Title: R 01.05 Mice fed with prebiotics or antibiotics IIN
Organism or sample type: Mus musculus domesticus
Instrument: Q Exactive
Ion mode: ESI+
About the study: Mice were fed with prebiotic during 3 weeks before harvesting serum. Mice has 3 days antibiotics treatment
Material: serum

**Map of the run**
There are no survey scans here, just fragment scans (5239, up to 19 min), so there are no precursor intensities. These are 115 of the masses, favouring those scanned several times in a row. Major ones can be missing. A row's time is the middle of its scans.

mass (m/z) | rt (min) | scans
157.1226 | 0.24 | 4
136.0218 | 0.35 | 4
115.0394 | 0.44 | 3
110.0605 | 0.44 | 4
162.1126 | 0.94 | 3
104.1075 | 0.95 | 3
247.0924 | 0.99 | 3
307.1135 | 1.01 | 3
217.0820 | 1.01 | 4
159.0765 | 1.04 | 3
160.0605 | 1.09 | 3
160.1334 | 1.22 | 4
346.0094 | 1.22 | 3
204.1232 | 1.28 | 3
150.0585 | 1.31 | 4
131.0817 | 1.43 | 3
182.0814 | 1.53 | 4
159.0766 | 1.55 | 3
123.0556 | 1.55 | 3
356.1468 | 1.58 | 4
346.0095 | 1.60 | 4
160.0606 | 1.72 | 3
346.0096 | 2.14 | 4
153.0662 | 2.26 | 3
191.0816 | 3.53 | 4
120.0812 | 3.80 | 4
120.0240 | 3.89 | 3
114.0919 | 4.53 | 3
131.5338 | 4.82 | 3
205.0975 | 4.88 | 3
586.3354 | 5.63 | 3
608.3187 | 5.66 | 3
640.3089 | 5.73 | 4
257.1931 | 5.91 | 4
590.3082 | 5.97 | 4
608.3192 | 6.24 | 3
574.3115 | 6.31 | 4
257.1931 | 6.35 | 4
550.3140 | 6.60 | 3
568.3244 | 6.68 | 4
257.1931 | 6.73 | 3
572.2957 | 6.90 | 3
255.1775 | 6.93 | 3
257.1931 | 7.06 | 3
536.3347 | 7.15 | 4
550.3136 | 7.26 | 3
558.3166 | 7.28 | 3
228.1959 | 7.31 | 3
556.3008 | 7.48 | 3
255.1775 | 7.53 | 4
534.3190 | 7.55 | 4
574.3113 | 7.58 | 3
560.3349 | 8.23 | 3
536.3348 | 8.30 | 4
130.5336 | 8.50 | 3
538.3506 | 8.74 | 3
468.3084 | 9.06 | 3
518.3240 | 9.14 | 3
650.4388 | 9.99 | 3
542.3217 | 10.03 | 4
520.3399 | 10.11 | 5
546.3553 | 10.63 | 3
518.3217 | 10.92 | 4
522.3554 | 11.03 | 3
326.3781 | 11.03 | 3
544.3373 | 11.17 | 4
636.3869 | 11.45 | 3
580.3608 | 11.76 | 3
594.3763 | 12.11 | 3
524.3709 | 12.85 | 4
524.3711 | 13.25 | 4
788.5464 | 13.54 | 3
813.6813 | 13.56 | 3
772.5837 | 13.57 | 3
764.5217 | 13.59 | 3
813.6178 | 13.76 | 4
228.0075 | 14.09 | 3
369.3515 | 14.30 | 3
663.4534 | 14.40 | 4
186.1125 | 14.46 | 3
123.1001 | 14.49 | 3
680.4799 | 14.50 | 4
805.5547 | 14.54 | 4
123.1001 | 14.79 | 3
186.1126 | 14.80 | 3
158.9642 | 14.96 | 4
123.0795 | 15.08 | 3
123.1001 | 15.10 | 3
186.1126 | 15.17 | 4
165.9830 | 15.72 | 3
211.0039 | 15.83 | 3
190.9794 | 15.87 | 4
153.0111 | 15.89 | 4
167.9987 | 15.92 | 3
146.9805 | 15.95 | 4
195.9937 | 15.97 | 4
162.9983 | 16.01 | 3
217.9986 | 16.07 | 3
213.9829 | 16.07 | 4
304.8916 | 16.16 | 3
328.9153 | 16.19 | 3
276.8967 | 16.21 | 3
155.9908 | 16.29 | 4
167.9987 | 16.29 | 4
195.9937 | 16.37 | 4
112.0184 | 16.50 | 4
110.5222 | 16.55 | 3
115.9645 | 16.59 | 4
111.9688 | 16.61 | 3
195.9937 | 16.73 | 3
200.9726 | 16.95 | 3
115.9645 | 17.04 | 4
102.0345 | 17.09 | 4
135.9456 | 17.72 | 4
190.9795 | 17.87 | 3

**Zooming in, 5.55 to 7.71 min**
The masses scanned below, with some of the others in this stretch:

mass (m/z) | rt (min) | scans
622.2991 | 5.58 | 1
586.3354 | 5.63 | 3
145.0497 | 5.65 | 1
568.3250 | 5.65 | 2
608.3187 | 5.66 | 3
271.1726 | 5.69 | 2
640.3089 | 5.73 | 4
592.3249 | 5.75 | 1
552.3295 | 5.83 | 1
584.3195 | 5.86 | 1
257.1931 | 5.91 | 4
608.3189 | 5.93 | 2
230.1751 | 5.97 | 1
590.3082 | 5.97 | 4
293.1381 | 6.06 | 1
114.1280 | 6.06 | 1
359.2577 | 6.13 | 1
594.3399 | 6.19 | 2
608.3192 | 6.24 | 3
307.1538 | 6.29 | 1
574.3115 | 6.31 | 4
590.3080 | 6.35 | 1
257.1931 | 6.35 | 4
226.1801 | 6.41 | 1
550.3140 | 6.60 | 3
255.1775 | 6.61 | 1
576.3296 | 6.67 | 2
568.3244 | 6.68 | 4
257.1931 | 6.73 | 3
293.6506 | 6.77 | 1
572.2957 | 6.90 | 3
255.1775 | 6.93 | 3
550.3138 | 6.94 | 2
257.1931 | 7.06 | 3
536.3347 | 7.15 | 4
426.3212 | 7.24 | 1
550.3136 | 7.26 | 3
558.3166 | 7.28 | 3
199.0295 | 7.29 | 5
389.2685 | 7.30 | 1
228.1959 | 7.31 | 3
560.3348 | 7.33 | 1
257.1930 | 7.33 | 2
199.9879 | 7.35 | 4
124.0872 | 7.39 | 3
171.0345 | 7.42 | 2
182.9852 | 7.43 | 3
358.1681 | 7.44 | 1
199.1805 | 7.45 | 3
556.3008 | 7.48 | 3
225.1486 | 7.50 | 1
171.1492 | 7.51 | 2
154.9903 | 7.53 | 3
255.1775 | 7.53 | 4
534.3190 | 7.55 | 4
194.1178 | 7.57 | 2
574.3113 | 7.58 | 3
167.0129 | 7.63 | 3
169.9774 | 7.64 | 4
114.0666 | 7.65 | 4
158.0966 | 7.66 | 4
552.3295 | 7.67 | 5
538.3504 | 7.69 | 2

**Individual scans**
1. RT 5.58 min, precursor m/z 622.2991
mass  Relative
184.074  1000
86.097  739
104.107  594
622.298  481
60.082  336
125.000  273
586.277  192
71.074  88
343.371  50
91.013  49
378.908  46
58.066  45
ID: Fragments with one fitting formula: 104.107 C5H14NO+, 86.097 C5H12N+, 60.082 C3H10N+.

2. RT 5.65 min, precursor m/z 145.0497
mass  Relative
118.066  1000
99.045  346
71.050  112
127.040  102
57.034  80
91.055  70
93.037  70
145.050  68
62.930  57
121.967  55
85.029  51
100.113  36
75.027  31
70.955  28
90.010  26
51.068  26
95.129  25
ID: Assigned product ions: 127.040 C6H7O3+, 99.045 C5H7O2+, 71.050 C4H7O+. Ion formula C6H9O4+; adduct and structure open. Much of the strong signal is not assigned to this ion.

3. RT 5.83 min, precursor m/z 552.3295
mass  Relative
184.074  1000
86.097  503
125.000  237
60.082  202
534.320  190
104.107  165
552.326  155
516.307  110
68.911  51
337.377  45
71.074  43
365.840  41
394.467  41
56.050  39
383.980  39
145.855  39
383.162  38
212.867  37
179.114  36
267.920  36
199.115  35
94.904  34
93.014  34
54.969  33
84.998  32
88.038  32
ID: Fragments: 184.074 C5H15NO4P+, 86.097 C5H12N+. A weak lead: PC 18:1;O, C26H50NO9P, [M+H]+. Confidence 0.71.

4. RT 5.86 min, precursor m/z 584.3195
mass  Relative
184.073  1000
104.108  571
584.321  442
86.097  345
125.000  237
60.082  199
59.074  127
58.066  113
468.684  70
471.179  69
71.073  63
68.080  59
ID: Tentative formulas, best first: C31H47NNaO8+, score 0.41. Fragments with one fitting formula: 104.108 C5H14NO+, 86.097 C5H12N+, 60.082 C3H10N+, 58.066 C3H8N+.

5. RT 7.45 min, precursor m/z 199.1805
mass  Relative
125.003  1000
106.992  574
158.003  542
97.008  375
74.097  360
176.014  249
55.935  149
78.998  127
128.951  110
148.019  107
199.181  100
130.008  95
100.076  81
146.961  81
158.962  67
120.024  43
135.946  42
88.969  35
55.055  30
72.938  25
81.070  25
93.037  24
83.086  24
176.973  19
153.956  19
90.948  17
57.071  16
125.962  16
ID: Peaks explained: 100.076 C5H10NO+, 74.097 C4H12N+. Ion formula probably C11H23N2O+. Much of the strong signal is not assigned to this ion.

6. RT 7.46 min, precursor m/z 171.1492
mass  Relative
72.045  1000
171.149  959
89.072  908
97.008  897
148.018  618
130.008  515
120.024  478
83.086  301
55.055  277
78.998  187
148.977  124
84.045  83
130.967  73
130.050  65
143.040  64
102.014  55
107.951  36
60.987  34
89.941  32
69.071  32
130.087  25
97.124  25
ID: Fragment formulas: 89.072 C3H9N2O+, 83.086 C6H11+, 72.045 C3H6NO+, 55.055 C4H7+. C9H19N2O+; most likely C9H18N2O as [M+H]+. No structure assigned.

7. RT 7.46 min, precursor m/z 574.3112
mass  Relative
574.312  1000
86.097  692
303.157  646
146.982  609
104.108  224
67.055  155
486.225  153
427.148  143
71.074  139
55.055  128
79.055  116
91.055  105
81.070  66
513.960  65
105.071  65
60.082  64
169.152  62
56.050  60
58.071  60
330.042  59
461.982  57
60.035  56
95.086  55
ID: A weak lead: PC 18:1;O, C26H50NO9P, [M+Na]+. Confidence 0.59.

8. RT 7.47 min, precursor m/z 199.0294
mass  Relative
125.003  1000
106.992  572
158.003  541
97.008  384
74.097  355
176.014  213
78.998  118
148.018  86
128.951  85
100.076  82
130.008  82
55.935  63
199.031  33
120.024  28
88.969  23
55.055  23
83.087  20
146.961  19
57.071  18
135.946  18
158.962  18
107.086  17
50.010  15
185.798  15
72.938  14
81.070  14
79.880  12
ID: Unknown.

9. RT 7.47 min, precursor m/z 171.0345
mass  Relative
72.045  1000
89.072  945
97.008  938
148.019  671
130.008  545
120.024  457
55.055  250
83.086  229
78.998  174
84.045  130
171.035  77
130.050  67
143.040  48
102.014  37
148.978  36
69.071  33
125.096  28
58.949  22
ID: Fragments with one fitting formula: 84.045 C4H6NO+, 55.055 C4H7+.

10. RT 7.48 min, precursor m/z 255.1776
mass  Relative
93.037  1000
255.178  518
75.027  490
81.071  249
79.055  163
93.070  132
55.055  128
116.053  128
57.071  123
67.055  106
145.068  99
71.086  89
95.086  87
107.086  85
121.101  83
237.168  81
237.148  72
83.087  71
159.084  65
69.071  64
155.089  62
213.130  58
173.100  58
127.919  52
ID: Tentative formulas, best first: C15H27OS+, score 0.70. Assuming C15H27OS+: peaks explained: 93.037 C3H9OS+, 75.027 C3H7S+.

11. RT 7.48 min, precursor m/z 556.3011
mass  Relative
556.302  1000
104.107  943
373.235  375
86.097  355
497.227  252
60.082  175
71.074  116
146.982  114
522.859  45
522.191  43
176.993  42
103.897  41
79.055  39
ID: Assigned product ions: 104.107 C5H14NO+, 86.097 C5H12N+. C26H48NNaO8P+; most likely C26H48NO8P as [M+Na]+. No structure assigned. Confidence 0.81.
Chance of each structure for C26H48NO8P [M+Na]+: CCCCCc1oc(CCCCCCC(=O)OCC(O)COP(=O)([O-])OCC[N+](C)(C)C)c(C)c1C (in silico) 0.12 | CCCCCc1oc(CCCCCCC(=O)OC(CO)COP(=O)([O-])OCC[N+](C)(C)C)c(C)c1C (in silico) 0.05 | not listed 0.83

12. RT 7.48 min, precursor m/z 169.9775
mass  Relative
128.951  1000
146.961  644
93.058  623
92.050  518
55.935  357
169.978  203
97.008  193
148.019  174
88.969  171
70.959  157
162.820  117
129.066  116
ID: Reads as inorganic or metal-containing ion. Confidence 0.80.

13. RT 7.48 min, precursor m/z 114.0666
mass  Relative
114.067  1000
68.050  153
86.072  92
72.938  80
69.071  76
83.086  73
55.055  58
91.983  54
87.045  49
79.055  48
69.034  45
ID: Ion formula C4H8N3O+; adduct and structure open.

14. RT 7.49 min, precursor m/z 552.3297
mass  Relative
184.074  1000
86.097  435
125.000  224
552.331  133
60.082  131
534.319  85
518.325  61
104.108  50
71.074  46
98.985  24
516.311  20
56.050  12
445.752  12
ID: Assigned product ions: 184.074 C5H15NO4P+, 86.097 C5H12N+. A weak lead: LPC 18:2;O2, C26H50NO9P, [M+H]+. Confidence 0.88.

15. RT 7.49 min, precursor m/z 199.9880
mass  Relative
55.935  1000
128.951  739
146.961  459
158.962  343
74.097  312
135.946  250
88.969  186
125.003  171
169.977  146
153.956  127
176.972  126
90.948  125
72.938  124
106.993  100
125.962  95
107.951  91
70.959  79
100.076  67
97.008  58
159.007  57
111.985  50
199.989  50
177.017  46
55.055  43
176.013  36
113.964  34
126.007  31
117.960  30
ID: Reads as inorganic or metal-containing ion. Confidence 0.80.

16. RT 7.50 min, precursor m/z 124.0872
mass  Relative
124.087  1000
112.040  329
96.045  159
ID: Ion formula probably C6H10N3+.

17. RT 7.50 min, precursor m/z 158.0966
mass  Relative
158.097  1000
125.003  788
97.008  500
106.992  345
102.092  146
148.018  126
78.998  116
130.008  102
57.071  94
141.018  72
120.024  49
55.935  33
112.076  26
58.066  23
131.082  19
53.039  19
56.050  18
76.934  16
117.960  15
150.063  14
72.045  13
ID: Ion formula probably C11H12N+. May be an in-source fragment. Much of the strong signal is not assigned to this ion.

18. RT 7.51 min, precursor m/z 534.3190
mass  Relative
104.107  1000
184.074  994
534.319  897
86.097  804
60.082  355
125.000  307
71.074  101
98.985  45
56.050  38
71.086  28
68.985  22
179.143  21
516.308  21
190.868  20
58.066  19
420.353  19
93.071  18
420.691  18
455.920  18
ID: Elutes with scan 7, and together they fit one molecule, C26H50NO9P, as [M+Na]+ there and [M+H-H2O]+ here. Going by this scan only: Fragments: 184.074 C5H15NO4P+, 104.107 C5H14NO+, 86.097 C5H12N+. Probably PC 18:2, C26H48NO8P, as [M+H]+. Confidence 0.71.

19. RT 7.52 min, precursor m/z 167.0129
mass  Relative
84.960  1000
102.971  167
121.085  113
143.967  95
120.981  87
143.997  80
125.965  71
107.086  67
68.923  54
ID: Reads as inorganic or metal-containing ion. Confidence 0.80.

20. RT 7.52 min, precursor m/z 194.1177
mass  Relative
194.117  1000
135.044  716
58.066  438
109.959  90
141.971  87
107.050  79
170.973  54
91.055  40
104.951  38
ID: Fragment formulas: 135.044 C8H7O2+, 58.066 C3H8N+. Tentatively (4-carboxyphenyl)methyl-trimethylazanium, C[N+](C)(C)Cc1ccc(C(=O)O)cc1 (C11H16NO2, [M]+). Confidence 0.56.
Chance of each structure for C11H16NO2 [M]+: (4-carboxyphenyl)methyl-trimethylazanium, C[N+](C)(C)Cc1ccc(C(=O)O)cc1 0.56 | (3-carboxyphenyl)methyl-trimethylazanium, C[N+](C)(C)Cc1cccc(C(=O)O)c1 0.06 | not listed 0.38

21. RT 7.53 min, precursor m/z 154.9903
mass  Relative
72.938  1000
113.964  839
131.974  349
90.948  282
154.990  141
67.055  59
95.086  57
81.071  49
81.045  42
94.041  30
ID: Reads as inorganic or metal-containing ion. Confidence 0.80.

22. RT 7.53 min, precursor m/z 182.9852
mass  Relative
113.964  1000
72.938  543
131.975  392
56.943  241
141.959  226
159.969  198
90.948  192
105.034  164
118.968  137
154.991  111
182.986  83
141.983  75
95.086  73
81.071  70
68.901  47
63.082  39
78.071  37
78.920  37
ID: Reads as inorganic or metal-containing ion. Confidence 0.80.

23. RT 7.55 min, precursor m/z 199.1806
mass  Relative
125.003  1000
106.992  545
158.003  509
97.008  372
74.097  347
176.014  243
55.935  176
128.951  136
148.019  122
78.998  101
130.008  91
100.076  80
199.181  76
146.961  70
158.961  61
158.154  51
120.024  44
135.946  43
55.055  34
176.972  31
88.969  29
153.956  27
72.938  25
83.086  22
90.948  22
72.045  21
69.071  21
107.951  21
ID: Ion formula probably C11H23N2O+. Much of the strong signal is not assigned to this ion.

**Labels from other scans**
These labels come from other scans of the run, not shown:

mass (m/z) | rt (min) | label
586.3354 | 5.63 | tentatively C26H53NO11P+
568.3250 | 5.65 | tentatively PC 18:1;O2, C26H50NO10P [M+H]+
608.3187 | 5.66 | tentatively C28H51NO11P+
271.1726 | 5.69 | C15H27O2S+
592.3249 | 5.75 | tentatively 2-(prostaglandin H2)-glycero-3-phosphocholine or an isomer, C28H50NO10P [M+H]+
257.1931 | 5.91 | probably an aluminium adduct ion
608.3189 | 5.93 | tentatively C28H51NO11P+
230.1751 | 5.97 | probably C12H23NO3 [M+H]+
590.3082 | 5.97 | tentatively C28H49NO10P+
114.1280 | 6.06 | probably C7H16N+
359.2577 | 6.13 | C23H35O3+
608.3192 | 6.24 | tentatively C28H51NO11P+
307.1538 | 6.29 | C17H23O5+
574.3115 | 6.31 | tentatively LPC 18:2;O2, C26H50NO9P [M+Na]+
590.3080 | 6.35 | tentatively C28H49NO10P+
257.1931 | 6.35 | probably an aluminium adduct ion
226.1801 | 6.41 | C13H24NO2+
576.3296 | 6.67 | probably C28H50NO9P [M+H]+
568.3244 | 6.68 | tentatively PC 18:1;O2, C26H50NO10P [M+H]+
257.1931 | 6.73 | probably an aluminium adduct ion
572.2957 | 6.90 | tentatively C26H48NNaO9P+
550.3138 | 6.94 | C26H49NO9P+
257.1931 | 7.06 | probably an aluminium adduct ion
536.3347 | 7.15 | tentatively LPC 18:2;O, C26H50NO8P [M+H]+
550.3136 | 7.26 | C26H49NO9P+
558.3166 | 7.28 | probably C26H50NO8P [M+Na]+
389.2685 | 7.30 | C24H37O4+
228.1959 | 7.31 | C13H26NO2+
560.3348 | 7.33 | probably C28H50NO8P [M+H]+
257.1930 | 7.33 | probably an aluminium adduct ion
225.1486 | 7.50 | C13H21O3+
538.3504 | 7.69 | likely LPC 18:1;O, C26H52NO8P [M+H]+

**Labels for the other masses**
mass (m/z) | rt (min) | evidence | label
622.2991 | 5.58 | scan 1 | unassigned
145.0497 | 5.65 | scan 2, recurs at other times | probably C6H9O4+ (the spectrum may be mixed) (perhaps background, or a peak's tail)
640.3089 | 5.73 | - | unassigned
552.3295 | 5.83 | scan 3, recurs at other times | tentatively PC 18:1;O, C26H50NO9P [M+H]+ (perhaps background, or a peak's tail)
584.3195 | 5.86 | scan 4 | unassigned
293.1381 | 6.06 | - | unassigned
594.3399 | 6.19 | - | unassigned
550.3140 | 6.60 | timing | probably [M+H-H2O]+ of the molecule that gives 568.3244 (tentatively PC 18:1;O2)
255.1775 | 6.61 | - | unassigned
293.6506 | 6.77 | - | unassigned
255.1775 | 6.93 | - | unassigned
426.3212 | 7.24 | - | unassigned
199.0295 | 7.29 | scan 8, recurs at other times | unassigned (perhaps background, or a peak's tail)
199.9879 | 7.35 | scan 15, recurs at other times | probably an inorganic or metal-containing ion (perhaps background, or a peak's tail)
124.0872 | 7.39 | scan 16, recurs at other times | tentatively C6H10N3+ (perhaps background, or a peak's tail)
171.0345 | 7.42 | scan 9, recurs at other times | unassigned (perhaps background, or a peak's tail)
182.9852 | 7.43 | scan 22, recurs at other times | probably an inorganic or metal-containing ion (perhaps background, or a peak's tail)
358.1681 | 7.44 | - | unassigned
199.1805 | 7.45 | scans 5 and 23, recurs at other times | tentatively C11H23N2O+ (the spectrum may be mixed) (perhaps background, or a peak's tail)
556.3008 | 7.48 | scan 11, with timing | probably [M+Na]+ of the molecule that gives 534.3190 (likely PC 18:2)
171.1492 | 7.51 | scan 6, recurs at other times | probably C9H18N2O [M+H]+ (perhaps background, or a peak's tail)
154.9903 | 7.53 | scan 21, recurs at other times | probably an inorganic or metal-containing ion (perhaps background, or a peak's tail)
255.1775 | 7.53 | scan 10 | unassigned
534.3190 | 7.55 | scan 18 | likely PC 18:2, C26H48NO8P [M+H]+
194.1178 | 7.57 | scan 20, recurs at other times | tentatively (4-carboxyphenyl)methyl-trimethylazanium, C11H16NO2 [M]+, usually a lab contaminant (perhaps background, or a peak's tail)
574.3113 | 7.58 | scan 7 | tentatively PC 18:1;O, C26H50NO9P [M+Na]+
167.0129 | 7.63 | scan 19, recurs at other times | probably an inorganic or metal-containing ion (perhaps background, or a peak's tail)
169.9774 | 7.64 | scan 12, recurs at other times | probably an inorganic or metal-containing ion (perhaps background, or a peak's tail)
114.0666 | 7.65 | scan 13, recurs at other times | probably C4H8N3O+ (perhaps background, or a peak's tail)
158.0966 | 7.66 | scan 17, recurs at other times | tentatively C11H12N+ (the spectrum may be mixed) (perhaps background, or a peak's tail)
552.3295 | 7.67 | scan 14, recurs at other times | tentatively LPC 18:2;O2, C26H50NO9P [M+H]+ (perhaps background, or a peak's tail)

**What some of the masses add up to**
- At 6.68 min, 2 masses probably come from one molecule, tentatively PC 18:1;O2 (C26H50NO10P): 568.3244 [M+H]+ and 550.3140 [M+H-H2O]+.
- At 7.55 min, 2 masses probably come from one molecule, likely PC 18:2 (C26H48NO8P): 534.3190 [M+H]+ and 556.3008 [M+Na]+.